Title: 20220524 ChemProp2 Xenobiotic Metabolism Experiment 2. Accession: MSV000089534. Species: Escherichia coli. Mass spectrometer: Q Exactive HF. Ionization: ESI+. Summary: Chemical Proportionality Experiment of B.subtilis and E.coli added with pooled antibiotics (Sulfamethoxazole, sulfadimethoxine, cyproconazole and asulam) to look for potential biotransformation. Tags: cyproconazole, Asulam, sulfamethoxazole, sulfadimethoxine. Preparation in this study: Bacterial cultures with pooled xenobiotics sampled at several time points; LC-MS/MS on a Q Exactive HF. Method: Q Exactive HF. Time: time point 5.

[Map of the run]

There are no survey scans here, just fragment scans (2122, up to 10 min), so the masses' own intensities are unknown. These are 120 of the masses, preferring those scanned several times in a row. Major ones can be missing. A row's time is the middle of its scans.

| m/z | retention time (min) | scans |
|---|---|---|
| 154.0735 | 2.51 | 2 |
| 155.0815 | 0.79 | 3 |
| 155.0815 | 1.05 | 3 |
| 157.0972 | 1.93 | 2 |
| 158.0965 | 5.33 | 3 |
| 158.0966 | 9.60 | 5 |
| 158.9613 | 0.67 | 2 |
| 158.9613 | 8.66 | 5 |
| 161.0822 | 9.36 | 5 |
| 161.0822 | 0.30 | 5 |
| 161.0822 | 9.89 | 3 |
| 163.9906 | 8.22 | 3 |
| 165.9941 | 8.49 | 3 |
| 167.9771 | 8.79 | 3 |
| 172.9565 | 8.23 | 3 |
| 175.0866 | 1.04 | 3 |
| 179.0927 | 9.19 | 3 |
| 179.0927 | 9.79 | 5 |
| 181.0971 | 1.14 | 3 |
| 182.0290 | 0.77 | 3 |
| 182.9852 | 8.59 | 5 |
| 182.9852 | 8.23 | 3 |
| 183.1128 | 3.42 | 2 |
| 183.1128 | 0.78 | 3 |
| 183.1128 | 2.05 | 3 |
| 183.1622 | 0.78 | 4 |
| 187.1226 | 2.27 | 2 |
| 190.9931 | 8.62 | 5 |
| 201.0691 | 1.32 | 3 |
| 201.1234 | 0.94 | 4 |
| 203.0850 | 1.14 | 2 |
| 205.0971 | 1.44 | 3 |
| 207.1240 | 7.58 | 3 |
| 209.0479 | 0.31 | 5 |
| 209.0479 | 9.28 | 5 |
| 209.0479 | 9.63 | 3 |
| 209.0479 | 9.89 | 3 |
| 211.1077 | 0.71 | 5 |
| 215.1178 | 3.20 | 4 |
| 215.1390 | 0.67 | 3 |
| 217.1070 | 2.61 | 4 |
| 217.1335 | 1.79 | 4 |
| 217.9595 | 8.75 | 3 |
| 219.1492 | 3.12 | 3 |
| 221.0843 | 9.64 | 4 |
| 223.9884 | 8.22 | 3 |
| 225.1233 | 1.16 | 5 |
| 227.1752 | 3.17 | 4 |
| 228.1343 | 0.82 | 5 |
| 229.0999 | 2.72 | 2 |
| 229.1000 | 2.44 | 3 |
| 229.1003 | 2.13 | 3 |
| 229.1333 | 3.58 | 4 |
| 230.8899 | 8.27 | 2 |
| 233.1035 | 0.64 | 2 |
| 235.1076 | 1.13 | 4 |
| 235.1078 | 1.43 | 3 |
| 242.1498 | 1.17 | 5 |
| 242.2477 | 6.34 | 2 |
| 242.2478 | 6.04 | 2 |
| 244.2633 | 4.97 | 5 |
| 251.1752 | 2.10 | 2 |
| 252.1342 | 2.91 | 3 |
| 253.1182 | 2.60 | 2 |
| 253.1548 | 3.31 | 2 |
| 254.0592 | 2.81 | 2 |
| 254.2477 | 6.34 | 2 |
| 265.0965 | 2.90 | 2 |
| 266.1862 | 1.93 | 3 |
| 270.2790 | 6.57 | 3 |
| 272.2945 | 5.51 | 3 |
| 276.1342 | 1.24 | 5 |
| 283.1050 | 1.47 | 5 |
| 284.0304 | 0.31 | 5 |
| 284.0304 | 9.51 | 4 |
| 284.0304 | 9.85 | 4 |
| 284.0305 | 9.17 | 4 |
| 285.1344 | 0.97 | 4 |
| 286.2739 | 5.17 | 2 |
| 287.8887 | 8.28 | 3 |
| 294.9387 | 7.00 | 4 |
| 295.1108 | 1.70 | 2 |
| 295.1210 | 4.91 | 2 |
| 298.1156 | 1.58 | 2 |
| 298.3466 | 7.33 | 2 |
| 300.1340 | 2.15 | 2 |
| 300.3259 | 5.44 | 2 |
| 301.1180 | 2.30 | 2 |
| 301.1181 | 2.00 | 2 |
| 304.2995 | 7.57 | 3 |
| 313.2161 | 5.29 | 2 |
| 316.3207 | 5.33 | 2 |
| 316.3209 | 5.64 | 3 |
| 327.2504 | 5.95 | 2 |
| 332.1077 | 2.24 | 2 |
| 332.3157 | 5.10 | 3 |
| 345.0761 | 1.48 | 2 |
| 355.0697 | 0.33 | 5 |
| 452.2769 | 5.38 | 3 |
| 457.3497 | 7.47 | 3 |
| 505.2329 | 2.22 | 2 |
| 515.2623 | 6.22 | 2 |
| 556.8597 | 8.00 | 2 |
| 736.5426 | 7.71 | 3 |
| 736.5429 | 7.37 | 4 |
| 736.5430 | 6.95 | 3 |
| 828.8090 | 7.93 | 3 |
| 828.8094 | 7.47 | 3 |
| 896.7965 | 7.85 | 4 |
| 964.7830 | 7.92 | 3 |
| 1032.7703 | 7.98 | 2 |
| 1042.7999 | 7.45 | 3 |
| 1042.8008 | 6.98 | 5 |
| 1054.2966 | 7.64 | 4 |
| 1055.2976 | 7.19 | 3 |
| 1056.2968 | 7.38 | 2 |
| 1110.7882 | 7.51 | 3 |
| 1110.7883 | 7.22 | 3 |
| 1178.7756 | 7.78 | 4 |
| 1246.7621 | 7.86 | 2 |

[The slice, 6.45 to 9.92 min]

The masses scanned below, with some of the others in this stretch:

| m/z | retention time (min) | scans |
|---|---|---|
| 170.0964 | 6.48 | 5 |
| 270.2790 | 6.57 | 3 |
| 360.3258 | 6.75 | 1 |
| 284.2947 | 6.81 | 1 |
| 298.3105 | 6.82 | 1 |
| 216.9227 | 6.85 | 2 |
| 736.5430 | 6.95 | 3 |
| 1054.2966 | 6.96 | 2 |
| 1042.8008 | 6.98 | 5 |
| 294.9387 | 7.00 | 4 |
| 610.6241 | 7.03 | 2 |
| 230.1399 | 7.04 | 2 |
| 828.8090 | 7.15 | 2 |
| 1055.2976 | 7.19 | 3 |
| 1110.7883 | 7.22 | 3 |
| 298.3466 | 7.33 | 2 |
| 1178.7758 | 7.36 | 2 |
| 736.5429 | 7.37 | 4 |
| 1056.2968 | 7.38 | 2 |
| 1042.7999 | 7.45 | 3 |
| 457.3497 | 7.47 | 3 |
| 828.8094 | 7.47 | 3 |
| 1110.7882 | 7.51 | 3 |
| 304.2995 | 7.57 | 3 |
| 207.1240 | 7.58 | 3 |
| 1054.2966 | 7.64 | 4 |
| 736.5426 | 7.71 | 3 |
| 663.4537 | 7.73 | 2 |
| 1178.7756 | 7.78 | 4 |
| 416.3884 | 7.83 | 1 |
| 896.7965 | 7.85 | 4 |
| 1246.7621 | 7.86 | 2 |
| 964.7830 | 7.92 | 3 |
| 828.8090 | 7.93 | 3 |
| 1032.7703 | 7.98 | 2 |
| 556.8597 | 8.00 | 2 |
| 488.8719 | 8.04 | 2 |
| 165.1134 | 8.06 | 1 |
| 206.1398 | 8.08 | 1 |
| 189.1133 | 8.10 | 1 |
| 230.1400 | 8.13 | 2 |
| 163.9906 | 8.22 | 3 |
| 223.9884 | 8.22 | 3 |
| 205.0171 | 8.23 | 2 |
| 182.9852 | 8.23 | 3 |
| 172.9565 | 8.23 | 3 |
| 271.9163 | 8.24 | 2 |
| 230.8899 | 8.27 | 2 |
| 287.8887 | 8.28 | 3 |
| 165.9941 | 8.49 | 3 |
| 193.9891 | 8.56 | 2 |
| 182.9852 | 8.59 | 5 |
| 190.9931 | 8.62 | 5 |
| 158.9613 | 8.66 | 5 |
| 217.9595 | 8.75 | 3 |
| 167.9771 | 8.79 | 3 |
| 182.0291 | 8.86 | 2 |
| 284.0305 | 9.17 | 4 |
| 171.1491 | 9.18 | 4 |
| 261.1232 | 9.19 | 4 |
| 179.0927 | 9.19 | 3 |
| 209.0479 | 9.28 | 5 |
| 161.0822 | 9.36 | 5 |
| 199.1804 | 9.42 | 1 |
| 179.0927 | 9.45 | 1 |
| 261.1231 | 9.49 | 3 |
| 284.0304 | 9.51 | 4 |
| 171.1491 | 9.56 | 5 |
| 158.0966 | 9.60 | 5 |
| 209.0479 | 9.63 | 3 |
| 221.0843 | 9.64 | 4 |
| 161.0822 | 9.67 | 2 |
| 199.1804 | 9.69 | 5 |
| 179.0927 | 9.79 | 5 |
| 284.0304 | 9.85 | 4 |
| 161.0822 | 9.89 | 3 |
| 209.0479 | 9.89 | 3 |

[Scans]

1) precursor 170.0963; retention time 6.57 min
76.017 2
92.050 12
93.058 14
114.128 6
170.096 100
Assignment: Composition C12H12N+; not identified further. Estimated probability 1.00. Class: Benzene and substituted derivatives.
Peak formulas, by exact mass:
- 92.050: C6H6N+ (loss of C6H6)
- 93.058: C6H7N+•
- 170.096: precursor

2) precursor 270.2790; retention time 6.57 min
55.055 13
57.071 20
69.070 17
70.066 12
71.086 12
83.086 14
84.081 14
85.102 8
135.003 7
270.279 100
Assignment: Composition C17H36NO+; not identified further. Estimated probability 1.00.
Peak formulas, by exact mass:
- 55.055: C4H7+
- 57.071: C4H9+
- 69.070: C5H9+
- 70.066: C4H8N+
- 71.086: C5H11+
- 83.086: C6H11+
- 84.081: C5H10N+
- 85.102: C6H13+
- 270.279: precursor

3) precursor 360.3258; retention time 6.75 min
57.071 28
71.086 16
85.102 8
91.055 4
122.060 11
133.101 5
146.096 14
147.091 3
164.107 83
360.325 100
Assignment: Composition C24H42NO+; not identified further. Estimated probability 0.99.
Peak formulas, by exact mass:
- 57.071: C4H9+
- 71.086: C5H11+
- 85.102: C6H13+
- 91.055: C7H7+
- 122.060: C7H8NO+
- 133.101: C10H13+
- 146.096: C10H12N+
- 164.107: C10H14NO+
- 360.325: precursor

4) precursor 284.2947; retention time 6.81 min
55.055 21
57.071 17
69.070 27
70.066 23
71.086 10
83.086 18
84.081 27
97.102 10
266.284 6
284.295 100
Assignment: C18H38NO+; most likely C18H37NO as [M+H]+. No structure assigned. Estimated probability 0.90.
Peak formulas, by exact mass:
- 55.055: C4H7+
- 57.071: C4H9+
- 69.070: C5H9+
- 70.066: C4H8N+
- 71.086: C5H11+
- 83.086: C6H11+
- 84.081: C5H10N+
- 97.102: C7H13+
- 266.284: C18H36N+ (loss of H2O)
- 284.295: precursor
Candidates for C18H37NO [M+H]+, with the chance of each:
- 0.18 N-octadecylidenehydroxylamine, CCCCCCCCCCCCCCCCCC=NO
- 0.82 none of these

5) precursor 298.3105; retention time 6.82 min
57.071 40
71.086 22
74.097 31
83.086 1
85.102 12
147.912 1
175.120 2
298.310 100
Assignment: C19H40NO+; most likely C19H39NO as [M+H]+. No structure assigned. Estimated probability 0.98.
Peak formulas, by exact mass:
- 57.071: C4H9+
- 71.086: C5H11+
- 74.097: C4H12N+
- 85.102: C6H13+
- 298.310: precursor

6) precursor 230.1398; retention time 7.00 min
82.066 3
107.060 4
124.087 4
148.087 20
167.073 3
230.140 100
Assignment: Composition C12H16N5+; not identified further. Estimated probability 0.95.
Peak formulas, by exact mass:
- 82.066: C5H8N+
- 107.060: C6H7N2+
- 124.087: C6H10N3+
- 148.087: C8H10N3+ (loss of C4H6N2)
- 230.140: precursor

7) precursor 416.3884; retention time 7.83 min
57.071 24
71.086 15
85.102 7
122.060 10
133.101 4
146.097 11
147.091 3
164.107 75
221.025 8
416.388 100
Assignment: C28H50NO+; most likely C28H49NO as [M+H]+. No structure assigned. Estimated probability 0.94.
Peak formulas, by exact mass:
- 57.071: C4H9+
- 71.086: C5H11+
- 85.102: C6H13+
- 122.060: C7H8NO+
- 133.101: C10H13+
- 146.097: C10H12N+
- 164.107: C10H14NO+
- 416.388: precursor

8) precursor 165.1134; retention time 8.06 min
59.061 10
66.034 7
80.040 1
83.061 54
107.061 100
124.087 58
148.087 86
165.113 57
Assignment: Composition C8H13N4+; not identified further. Estimated probability 1.00.
Peak formulas, by exact mass:
- 59.061: C2H7N2+
- 66.034: C4H4N+ (loss of C4H9N3)
- 83.061: C4H7N2+ (loss of C4H6N2)
- 107.061: C6H7N2+ (loss of C2H6N2)
- 124.087: C6H10N3+ (loss of C2H3N)
- 148.087: C8H10N3+ (loss of NH3)
- 165.113: precursor

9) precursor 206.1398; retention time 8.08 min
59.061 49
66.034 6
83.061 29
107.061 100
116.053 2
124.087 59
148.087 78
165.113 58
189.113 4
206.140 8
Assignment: Composition C10H16N5+; not identified further. Estimated probability 1.00.
Peak formulas, by exact mass:
- 59.061: C2H7N2+
- 66.034: C4H4N+
- 83.061: C4H7N2+
- 107.061: C6H7N2+ (loss of C4H9N3)
- 124.087: C6H10N3+ (loss of C4H6N2)
- 148.087: C8H10N3+ (loss of C2H6N2)
- 165.113: C8H13N4+ (loss of C2H3N)
- 206.140: precursor

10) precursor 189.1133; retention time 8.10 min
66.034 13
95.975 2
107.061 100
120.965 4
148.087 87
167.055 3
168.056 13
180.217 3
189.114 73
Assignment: Composition C10H13N4+; not identified further. Possibly formed in the source. Estimated probability 1.00.
Peak formulas, by exact mass:
- 66.034: C4H4N+
- 107.061: C6H7N2+ (loss of C4H6N2)
- 148.087: C8H10N3+ (loss of C2H3N)
- 189.114: precursor

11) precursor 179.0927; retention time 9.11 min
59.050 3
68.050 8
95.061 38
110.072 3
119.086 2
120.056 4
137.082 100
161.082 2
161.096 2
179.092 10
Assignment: Composition C8H11N4O+; not identified further. Estimated probability 1.00.
Peak formulas, by exact mass:
- 68.050: C4H6N+
- 95.061: C5H7N2+ (loss of C3H4N2O)
- 120.056: C6H6N3+ (loss of C2H5NO)
- 137.082: C6H9N4+ (loss of C2H2O)
- 179.092: precursor

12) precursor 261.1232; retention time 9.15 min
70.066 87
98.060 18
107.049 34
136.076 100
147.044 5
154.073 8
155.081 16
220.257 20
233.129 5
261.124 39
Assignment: Putatively cyclo(tyrosyl-prolyl) (C14H16N2O3, [M+H]+): O=C1C(Cc2ccc(O)cc2)N=C(O)C2CCCN12.
Peak formulas, by exact mass:
- 70.066: C4H8N+ pyrrolinium (proline/pyrrolidine immonium)
- 98.060: C5H8NO+
- 107.049: C7H7O+ hydroxybenzyl
- 136.076: C8H10NO+ tyrosine immonium
- 147.044: C9H7O2+
- 155.081: C7H11N2O2+ (*C1N=C(O)C2CCCN2C1=O)
- 233.129: C13H17N2O2+ (loss of CO)
- 261.124: precursor

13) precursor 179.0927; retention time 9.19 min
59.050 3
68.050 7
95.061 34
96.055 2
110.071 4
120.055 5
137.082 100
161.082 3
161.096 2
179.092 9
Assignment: Composition C8H11N4O+; not identified further. Estimated probability 1.00.
Peak formulas, by exact mass:
- 68.050: C4H6N+
- 95.061: C5H7N2+ (loss of C3H4N2O)
- 120.055: C6H6N3+ (loss of C2H5NO)
- 137.082: C6H9N4+ (loss of C2H2O)
- 179.092: precursor

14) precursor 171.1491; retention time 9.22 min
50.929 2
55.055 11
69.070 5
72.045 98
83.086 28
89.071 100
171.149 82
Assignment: C9H19N2O+; most likely C9H18N2O as [M+H]+. No structure assigned. Estimated probability 0.90.
Peak formulas, by exact mass:
- 55.055: C4H7+
- 69.070: C5H9+
- 72.045: C3H6NO+ (loss of C6H13N)
- 83.086: C6H11+ (loss of C3H8N2O)
- 89.071: C3H9N2O+ (loss of C6H10)
- 171.149: precursor
Candidates for C9H18N2O [M+H]+, with the chance of each:
- 0.28 3-Cyclohexyl-1,1-dimethylurea, CN(C)C(=O)NC1CCCCC1
- 0.72 none of these

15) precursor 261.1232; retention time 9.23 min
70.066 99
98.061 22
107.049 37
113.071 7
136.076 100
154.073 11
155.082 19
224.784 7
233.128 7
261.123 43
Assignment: [M+H]+ of cyclo(tyrosyl-prolyl) (C14H16N2O3); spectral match. O=C1C(Cc2ccc(O)cc2)N=C(O)C2CCCN12. (Carboxylic acids and derivatives).
Peak formulas, by exact mass:
- 70.066: C4H8N+ pyrrolinium (proline/pyrrolidine immonium)
- 98.061: C5H8NO+
- 107.049: C7H7O+ hydroxybenzyl
- 113.071: C5H9N2O+
- 136.076: C8H10NO+ tyrosine immonium
- 154.073: C7H10N2O2+•
- 155.082: C7H11N2O2+ (*C1N=C(O)C2CCCN2C1=O)
- 233.128: C13H17N2O2+ (loss of CO)
- 261.123: precursor

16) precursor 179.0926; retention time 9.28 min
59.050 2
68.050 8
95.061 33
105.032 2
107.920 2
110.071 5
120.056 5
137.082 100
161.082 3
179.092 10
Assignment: Composition C8H11N4O+; not identified further. Estimated probability 1.00.
Peak formulas, by exact mass:
- 68.050: C4H6N+
- 95.061: C5H7N2+ (loss of C3H4N2O)
- 110.071: C5H8N3+ (loss of C3H3NO)
- 120.056: C6H6N3+ (loss of C2H5NO)
- 137.082: C6H9N4+ (loss of C2H2O)
- 179.092: precursor

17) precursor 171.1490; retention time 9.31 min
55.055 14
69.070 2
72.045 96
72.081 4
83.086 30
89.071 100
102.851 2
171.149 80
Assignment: C9H19N2O+; most likely C9H18N2O as [M+H]+. No structure assigned. Estimated probability 0.90.
Peak formulas, by exact mass:
- 55.055: C4H7+
- 72.045: C3H6NO+ (loss of C6H13N)
- 83.086: C6H11+ (loss of C3H8N2O)
- 89.071: C3H9N2O+ (loss of C6H10)
- 171.149: precursor
Candidates for C9H18N2O [M+H]+, with the chance of each:
- 0.28 3-Cyclohexyl-1,1-dimethylurea, CN(C)C(=O)NC1CCCCC1
- 0.72 none of these

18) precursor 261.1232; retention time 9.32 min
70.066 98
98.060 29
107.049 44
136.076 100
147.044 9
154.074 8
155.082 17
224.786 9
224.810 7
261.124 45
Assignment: [M+H]+, C14H16N2O3, O=C1C(Cc2ccc(O)cc2)N=C(O)C2CCCN12, cyclo(tyrosyl-prolyl) [level 2].
Peak formulas, by exact mass:
- 70.066: C4H8N+ pyrrolinium (proline/pyrrolidine immonium)
- 98.060: C5H8NO+
- 107.049: C7H7O+ hydroxybenzyl
- 136.076: C8H10NO+ tyrosine immonium
- 147.044: C9H7O2+
- 155.082: C7H11N2O2+ (*C1N=C(O)C2CCCN2C1=O)
- 261.124: precursor

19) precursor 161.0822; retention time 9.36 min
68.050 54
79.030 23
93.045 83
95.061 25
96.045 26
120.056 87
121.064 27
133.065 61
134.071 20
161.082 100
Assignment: Composition C8H9N4+; not identified further. Estimated probability 1.00.
Peak formulas, by exact mass:
- 68.050: C4H6N+ (loss of C4H3N3)
- 79.030: C4H3N2+ (loss of C4H6N2)
- 93.045: C5H5N2+ (loss of C3H4N2)
- 95.061: C5H7N2+ (loss of C3H2N2)
- 120.056: C6H6N3+ (loss of C2H3N)
- 121.064: C6H7N3+•
- 134.071: C7H8N3+ (loss of HCN)
- 161.082: precursor

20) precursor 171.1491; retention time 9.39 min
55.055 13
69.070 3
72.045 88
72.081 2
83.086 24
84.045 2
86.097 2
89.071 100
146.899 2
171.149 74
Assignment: C9H19N2O+; most likely C9H18N2O as [M+H]+. No structure assigned. Estimated probability 0.90.
Peak formulas, by exact mass:
- 55.055: C4H7+
- 72.045: C3H6NO+ (loss of C6H13N)
- 83.086: C6H11+ (loss of C3H8N2O)
- 89.071: C3H9N2O+ (loss of C6H10)
- 171.149: precursor
Candidates for C9H18N2O [M+H]+, with the chance of each:
- 0.28 3-Cyclohexyl-1,1-dimethylurea, CN(C)C(=O)NC1CCCCC1
- 0.72 none of these

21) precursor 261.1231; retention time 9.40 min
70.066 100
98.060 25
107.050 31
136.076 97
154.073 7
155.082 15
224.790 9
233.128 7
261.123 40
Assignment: Neutral formula C14H16N2O3 ([M+H]+); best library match cyclo(tyrosyl-prolyl), SMILES O=C1C(Cc2ccc(O)cc2)N=C(O)C2CCCN12.
Peak formulas, by exact mass:
- 70.066: C4H8N+ pyrrolinium (proline/pyrrolidine immonium)
- 98.060: C5H8NO+
- 107.050: C7H7O+ hydroxybenzyl
- 136.076: C8H10NO+ tyrosine immonium
- 155.082: C7H11N2O2+ (*C1N=C(O)C2CCCN2C1=O)
- 233.128: C13H17N2O2+ (loss of CO)
- 261.123: precursor

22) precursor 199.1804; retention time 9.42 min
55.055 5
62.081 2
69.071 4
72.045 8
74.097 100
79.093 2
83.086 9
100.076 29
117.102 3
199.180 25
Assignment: C11H23N2O+; most likely C11H22N2O as [M+H]+. No structure assigned. Estimated probability 0.96.
Peak formulas, by exact mass:
- 55.055: C4H7+
- 69.071: C5H9+
- 72.045: C3H6NO+
- 74.097: C4H12N+
- 83.086: C6H11+
- 100.076: C5H10NO+ (loss of C6H13N)
- 199.180: precursor
Candidates for C11H22N2O [M+H]+, with the chance of each:
- 0.20 3-cyclohexyl-1,1-diethylurea, CCN(CC)C(=O)NC1CCCCC1
- 0.80 none of these

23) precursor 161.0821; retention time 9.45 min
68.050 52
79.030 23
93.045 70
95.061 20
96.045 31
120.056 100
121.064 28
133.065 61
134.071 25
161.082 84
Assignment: Composition C8H9N4+; not identified further. Estimated probability 1.00.
Peak formulas, by exact mass:
- 68.050: C4H6N+ (loss of C4H3N3)
- 79.030: C4H3N2+ (loss of C4H6N2)
- 93.045: C5H5N2+ (loss of C3H4N2)
- 95.061: C5H7N2+ (loss of C3H2N2)
- 120.056: C6H6N3+ (loss of C2H3N)
- 121.064: C6H7N3+•
- 134.071: C7H8N3+ (loss of HCN)
- 161.082: precursor

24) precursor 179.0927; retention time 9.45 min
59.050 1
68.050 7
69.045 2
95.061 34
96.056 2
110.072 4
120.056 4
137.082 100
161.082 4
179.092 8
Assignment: Composition C8H11N4O+; not identified further. Estimated probability 1.00.
Peak formulas, by exact mass:
- 68.050: C4H6N+
- 95.061: C5H7N2+ (loss of C3H4N2O)
- 110.072: C5H8N3+ (loss of C3H3NO)
- 137.082: C6H9N4+ (loss of C2H2O)
- 179.092: precursor

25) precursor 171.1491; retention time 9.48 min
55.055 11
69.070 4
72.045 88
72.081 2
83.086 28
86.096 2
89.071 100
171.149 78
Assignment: C9H19N2O+; most likely C9H18N2O as [M+H]+. No structure assigned. Estimated probability 0.90.
Peak formulas, by exact mass:
- 55.055: C4H7+
- 69.070: C5H9+
- 72.045: C3H6NO+ (loss of C6H13N)
- 83.086: C6H11+ (loss of C3H8N2O)
- 89.071: C3H9N2O+ (loss of C6H10)
- 171.149: precursor
Candidates for C9H18N2O [M+H]+, with the chance of each:
- 0.28 3-Cyclohexyl-1,1-dimethylurea, CN(C)C(=O)NC1CCCCC1
- 0.72 none of these

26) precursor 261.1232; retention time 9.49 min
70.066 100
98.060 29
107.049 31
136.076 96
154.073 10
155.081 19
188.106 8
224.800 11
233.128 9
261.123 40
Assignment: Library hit: cyclo(tyrosyl-prolyl); C14H16N2O3; [M+H]+; O=C1C(Cc2ccc(O)cc2)N=C(O)C2CCCN12.
Peak formulas, by exact mass:
- 70.066: C4H8N+ pyrrolinium (proline/pyrrolidine immonium)
- 98.060: C5H8NO+
- 107.049: C7H7O+ hydroxybenzyl
- 136.076: C8H10NO+ tyrosine immonium
- 155.081: C7H11N2O2+ (*C1N=C(O)C2CCCN2C1=O)
- 188.106: C12H14NO+ (loss of C2H3NO2)
- 233.128: C13H17N2O2+ (loss of CO)
- 261.123: precursor

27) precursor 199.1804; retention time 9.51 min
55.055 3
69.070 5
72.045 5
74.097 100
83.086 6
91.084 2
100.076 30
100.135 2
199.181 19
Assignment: C11H23N2O+; most likely C11H22N2O as [M+H]+. No structure assigned. Estimated probability 0.96. Class: Organic carbonic acids and derivatives.
Peak formulas, by exact mass:
- 69.070: C5H9+
- 72.045: C3H6NO+
- 74.097: C4H12N+
- 83.086: C6H11+
- 100.076: C5H10NO+ (loss of C6H13N)
- 199.181: precursor
Candidates for C11H22N2O [M+H]+, with the chance of each:
- 0.20 3-cyclohexyl-1,1-diethylurea, CCN(CC)C(=O)NC1CCCCC1
- 0.80 none of these

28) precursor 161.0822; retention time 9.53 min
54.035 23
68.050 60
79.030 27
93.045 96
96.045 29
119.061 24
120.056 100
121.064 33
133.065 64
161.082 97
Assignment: Composition C8H9N4+; not identified further. Estimated probability 1.00.
Peak formulas, by exact mass:
- 54.035: C3H4N+
- 68.050: C4H6N+ (loss of C4H3N3)
- 79.030: C4H3N2+ (loss of C4H6N2)
- 93.045: C5H5N2+ (loss of C3H4N2)
- 119.061: C7H7N2+ (loss of CH2N2)
- 120.056: C6H6N3+ (loss of C2H3N)
- 121.064: C6H7N3+•
- 161.082: precursor

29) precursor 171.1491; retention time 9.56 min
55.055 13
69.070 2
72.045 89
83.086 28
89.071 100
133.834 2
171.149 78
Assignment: C9H19N2O+; most likely C9H18N2O as [M+H]+. No structure assigned. Estimated probability 0.90.
Peak formulas, by exact mass:
- 55.055: C4H7+
- 72.045: C3H6NO+ (loss of C6H13N)
- 83.086: C6H11+ (loss of C3H8N2O)
- 89.071: C3H9N2O+ (loss of C6H10)
- 171.149: precursor
Candidates for C9H18N2O [M+H]+, with the chance of each:
- 0.28 3-Cyclohexyl-1,1-dimethylurea, CN(C)C(=O)NC1CCCCC1
- 0.72 none of these

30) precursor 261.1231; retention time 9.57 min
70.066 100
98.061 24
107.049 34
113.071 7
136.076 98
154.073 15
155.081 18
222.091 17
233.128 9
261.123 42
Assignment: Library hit: cyclo(tyrosyl-prolyl); C14H16N2O3; [M+H]+; O=C1C(Cc2ccc(O)cc2)N=C(O)C2CCCN12. Compound class: Carboxylic acids and derivatives.
Peak formulas, by exact mass:
- 70.066: C4H8N+ pyrrolinium (proline/pyrrolidine immonium)
- 98.061: C5H8NO+
- 107.049: C7H7O+ hydroxybenzyl
- 113.071: C5H9N2O+
- 136.076: C8H10NO+ tyrosine immonium
- 154.073: C7H10N2O2+•
- 155.081: C7H11N2O2+ (*C1N=C(O)C2CCCN2C1=O)
- 261.123: precursor

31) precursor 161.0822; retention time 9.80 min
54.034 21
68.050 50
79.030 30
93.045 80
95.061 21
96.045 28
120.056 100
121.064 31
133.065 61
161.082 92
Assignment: Composition C8H9N4+; not identified further. Estimated probability 1.00.
Peak formulas, by exact mass:
- 54.034: C3H4N+
- 68.050: C4H6N+ (loss of C4H3N3)
- 79.030: C4H3N2+ (loss of C4H6N2)
- 93.045: C5H5N2+ (loss of C3H4N2)
- 95.061: C5H7N2+ (loss of C3H2N2)
- 120.056: C6H6N3+ (loss of C2H3N)
- 121.064: C6H7N3+•
- 161.082: precursor

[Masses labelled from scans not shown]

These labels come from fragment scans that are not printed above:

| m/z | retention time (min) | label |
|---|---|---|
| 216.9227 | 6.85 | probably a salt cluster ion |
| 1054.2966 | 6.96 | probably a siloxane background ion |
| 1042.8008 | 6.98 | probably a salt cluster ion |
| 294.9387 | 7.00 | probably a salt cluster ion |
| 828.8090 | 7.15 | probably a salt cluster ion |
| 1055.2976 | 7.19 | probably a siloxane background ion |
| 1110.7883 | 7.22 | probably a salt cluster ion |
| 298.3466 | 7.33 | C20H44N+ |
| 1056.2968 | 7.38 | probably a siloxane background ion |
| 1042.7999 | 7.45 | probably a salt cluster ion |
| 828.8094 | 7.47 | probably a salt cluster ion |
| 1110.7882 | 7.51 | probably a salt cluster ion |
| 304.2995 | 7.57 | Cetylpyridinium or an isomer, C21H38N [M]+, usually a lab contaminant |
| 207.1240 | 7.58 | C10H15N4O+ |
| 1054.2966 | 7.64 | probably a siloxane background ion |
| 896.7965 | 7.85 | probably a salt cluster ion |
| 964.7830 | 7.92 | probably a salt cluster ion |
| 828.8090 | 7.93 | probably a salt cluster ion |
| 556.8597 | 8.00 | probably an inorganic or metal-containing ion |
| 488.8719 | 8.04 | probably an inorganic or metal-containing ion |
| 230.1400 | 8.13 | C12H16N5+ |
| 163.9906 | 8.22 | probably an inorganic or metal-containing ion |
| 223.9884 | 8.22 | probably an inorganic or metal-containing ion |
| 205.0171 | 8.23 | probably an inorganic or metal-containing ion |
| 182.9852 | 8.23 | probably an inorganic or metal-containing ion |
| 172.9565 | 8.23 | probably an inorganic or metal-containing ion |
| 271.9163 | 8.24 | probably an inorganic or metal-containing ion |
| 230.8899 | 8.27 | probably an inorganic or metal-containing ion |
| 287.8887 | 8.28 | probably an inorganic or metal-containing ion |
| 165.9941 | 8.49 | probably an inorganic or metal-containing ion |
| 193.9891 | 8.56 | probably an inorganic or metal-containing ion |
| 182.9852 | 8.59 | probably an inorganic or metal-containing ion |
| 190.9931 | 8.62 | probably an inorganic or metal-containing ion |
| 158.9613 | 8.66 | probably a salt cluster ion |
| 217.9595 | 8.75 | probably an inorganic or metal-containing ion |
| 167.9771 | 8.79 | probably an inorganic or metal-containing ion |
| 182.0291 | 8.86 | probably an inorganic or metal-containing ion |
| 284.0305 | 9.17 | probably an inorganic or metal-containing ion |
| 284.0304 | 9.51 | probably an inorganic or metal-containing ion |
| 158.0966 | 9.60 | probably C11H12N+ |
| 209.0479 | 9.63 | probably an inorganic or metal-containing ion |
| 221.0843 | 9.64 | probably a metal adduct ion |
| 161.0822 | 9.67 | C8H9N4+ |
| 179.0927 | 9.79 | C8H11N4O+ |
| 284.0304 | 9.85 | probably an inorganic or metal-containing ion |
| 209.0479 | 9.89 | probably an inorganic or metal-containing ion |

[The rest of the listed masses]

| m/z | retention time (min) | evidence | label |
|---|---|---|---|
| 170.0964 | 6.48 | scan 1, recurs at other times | C12H12N+ (perhaps background, or a peak's tail) |
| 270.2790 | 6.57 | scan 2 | C17H36NO+ |
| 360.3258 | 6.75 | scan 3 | C24H42NO+ |
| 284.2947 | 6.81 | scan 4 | probably C18H37NO [M+H]+ |
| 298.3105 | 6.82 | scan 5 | probably C19H39NO [M+H]+ |
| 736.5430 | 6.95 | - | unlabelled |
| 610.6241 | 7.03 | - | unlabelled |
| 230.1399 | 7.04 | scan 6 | C12H16N5+ |
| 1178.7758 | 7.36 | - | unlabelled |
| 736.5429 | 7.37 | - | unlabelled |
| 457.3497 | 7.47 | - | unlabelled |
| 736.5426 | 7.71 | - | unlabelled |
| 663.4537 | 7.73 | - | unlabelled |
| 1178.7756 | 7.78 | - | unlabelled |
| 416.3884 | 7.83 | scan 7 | probably C28H49NO [M+H]+ |
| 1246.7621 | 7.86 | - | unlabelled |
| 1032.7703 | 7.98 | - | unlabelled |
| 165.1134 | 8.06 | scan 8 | C8H13N4+ |
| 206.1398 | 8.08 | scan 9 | C10H16N5+ |
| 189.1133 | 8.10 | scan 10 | C10H13N4+ |
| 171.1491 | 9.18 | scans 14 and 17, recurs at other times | probably C9H18N2O [M+H]+ (perhaps background, or a peak's tail) |
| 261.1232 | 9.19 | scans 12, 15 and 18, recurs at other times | putatively cyclo(tyrosyl-prolyl), C14H16N2O3 [M+H]+ (perhaps background, or a peak's tail) |
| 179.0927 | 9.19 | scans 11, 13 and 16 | C8H11N4O+ |
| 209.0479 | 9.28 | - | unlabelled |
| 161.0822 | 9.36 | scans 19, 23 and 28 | C8H9N4+ |
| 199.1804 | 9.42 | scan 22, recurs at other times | probably C11H22N2O [M+H]+ (perhaps background, or a peak's tail) |
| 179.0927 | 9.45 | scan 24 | C8H11N4O+ |
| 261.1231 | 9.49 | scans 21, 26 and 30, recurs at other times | putatively cyclo(tyrosyl-prolyl), C14H16N2O3 [M+H]+ (perhaps background, or a peak's tail) |
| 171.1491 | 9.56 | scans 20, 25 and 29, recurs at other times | probably C9H18N2O [M+H]+ (perhaps background, or a peak's tail) |
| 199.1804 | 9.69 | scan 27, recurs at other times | probably C11H22N2O [M+H]+ (perhaps background, or a peak's tail) |
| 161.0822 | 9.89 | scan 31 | C8H9N4+ |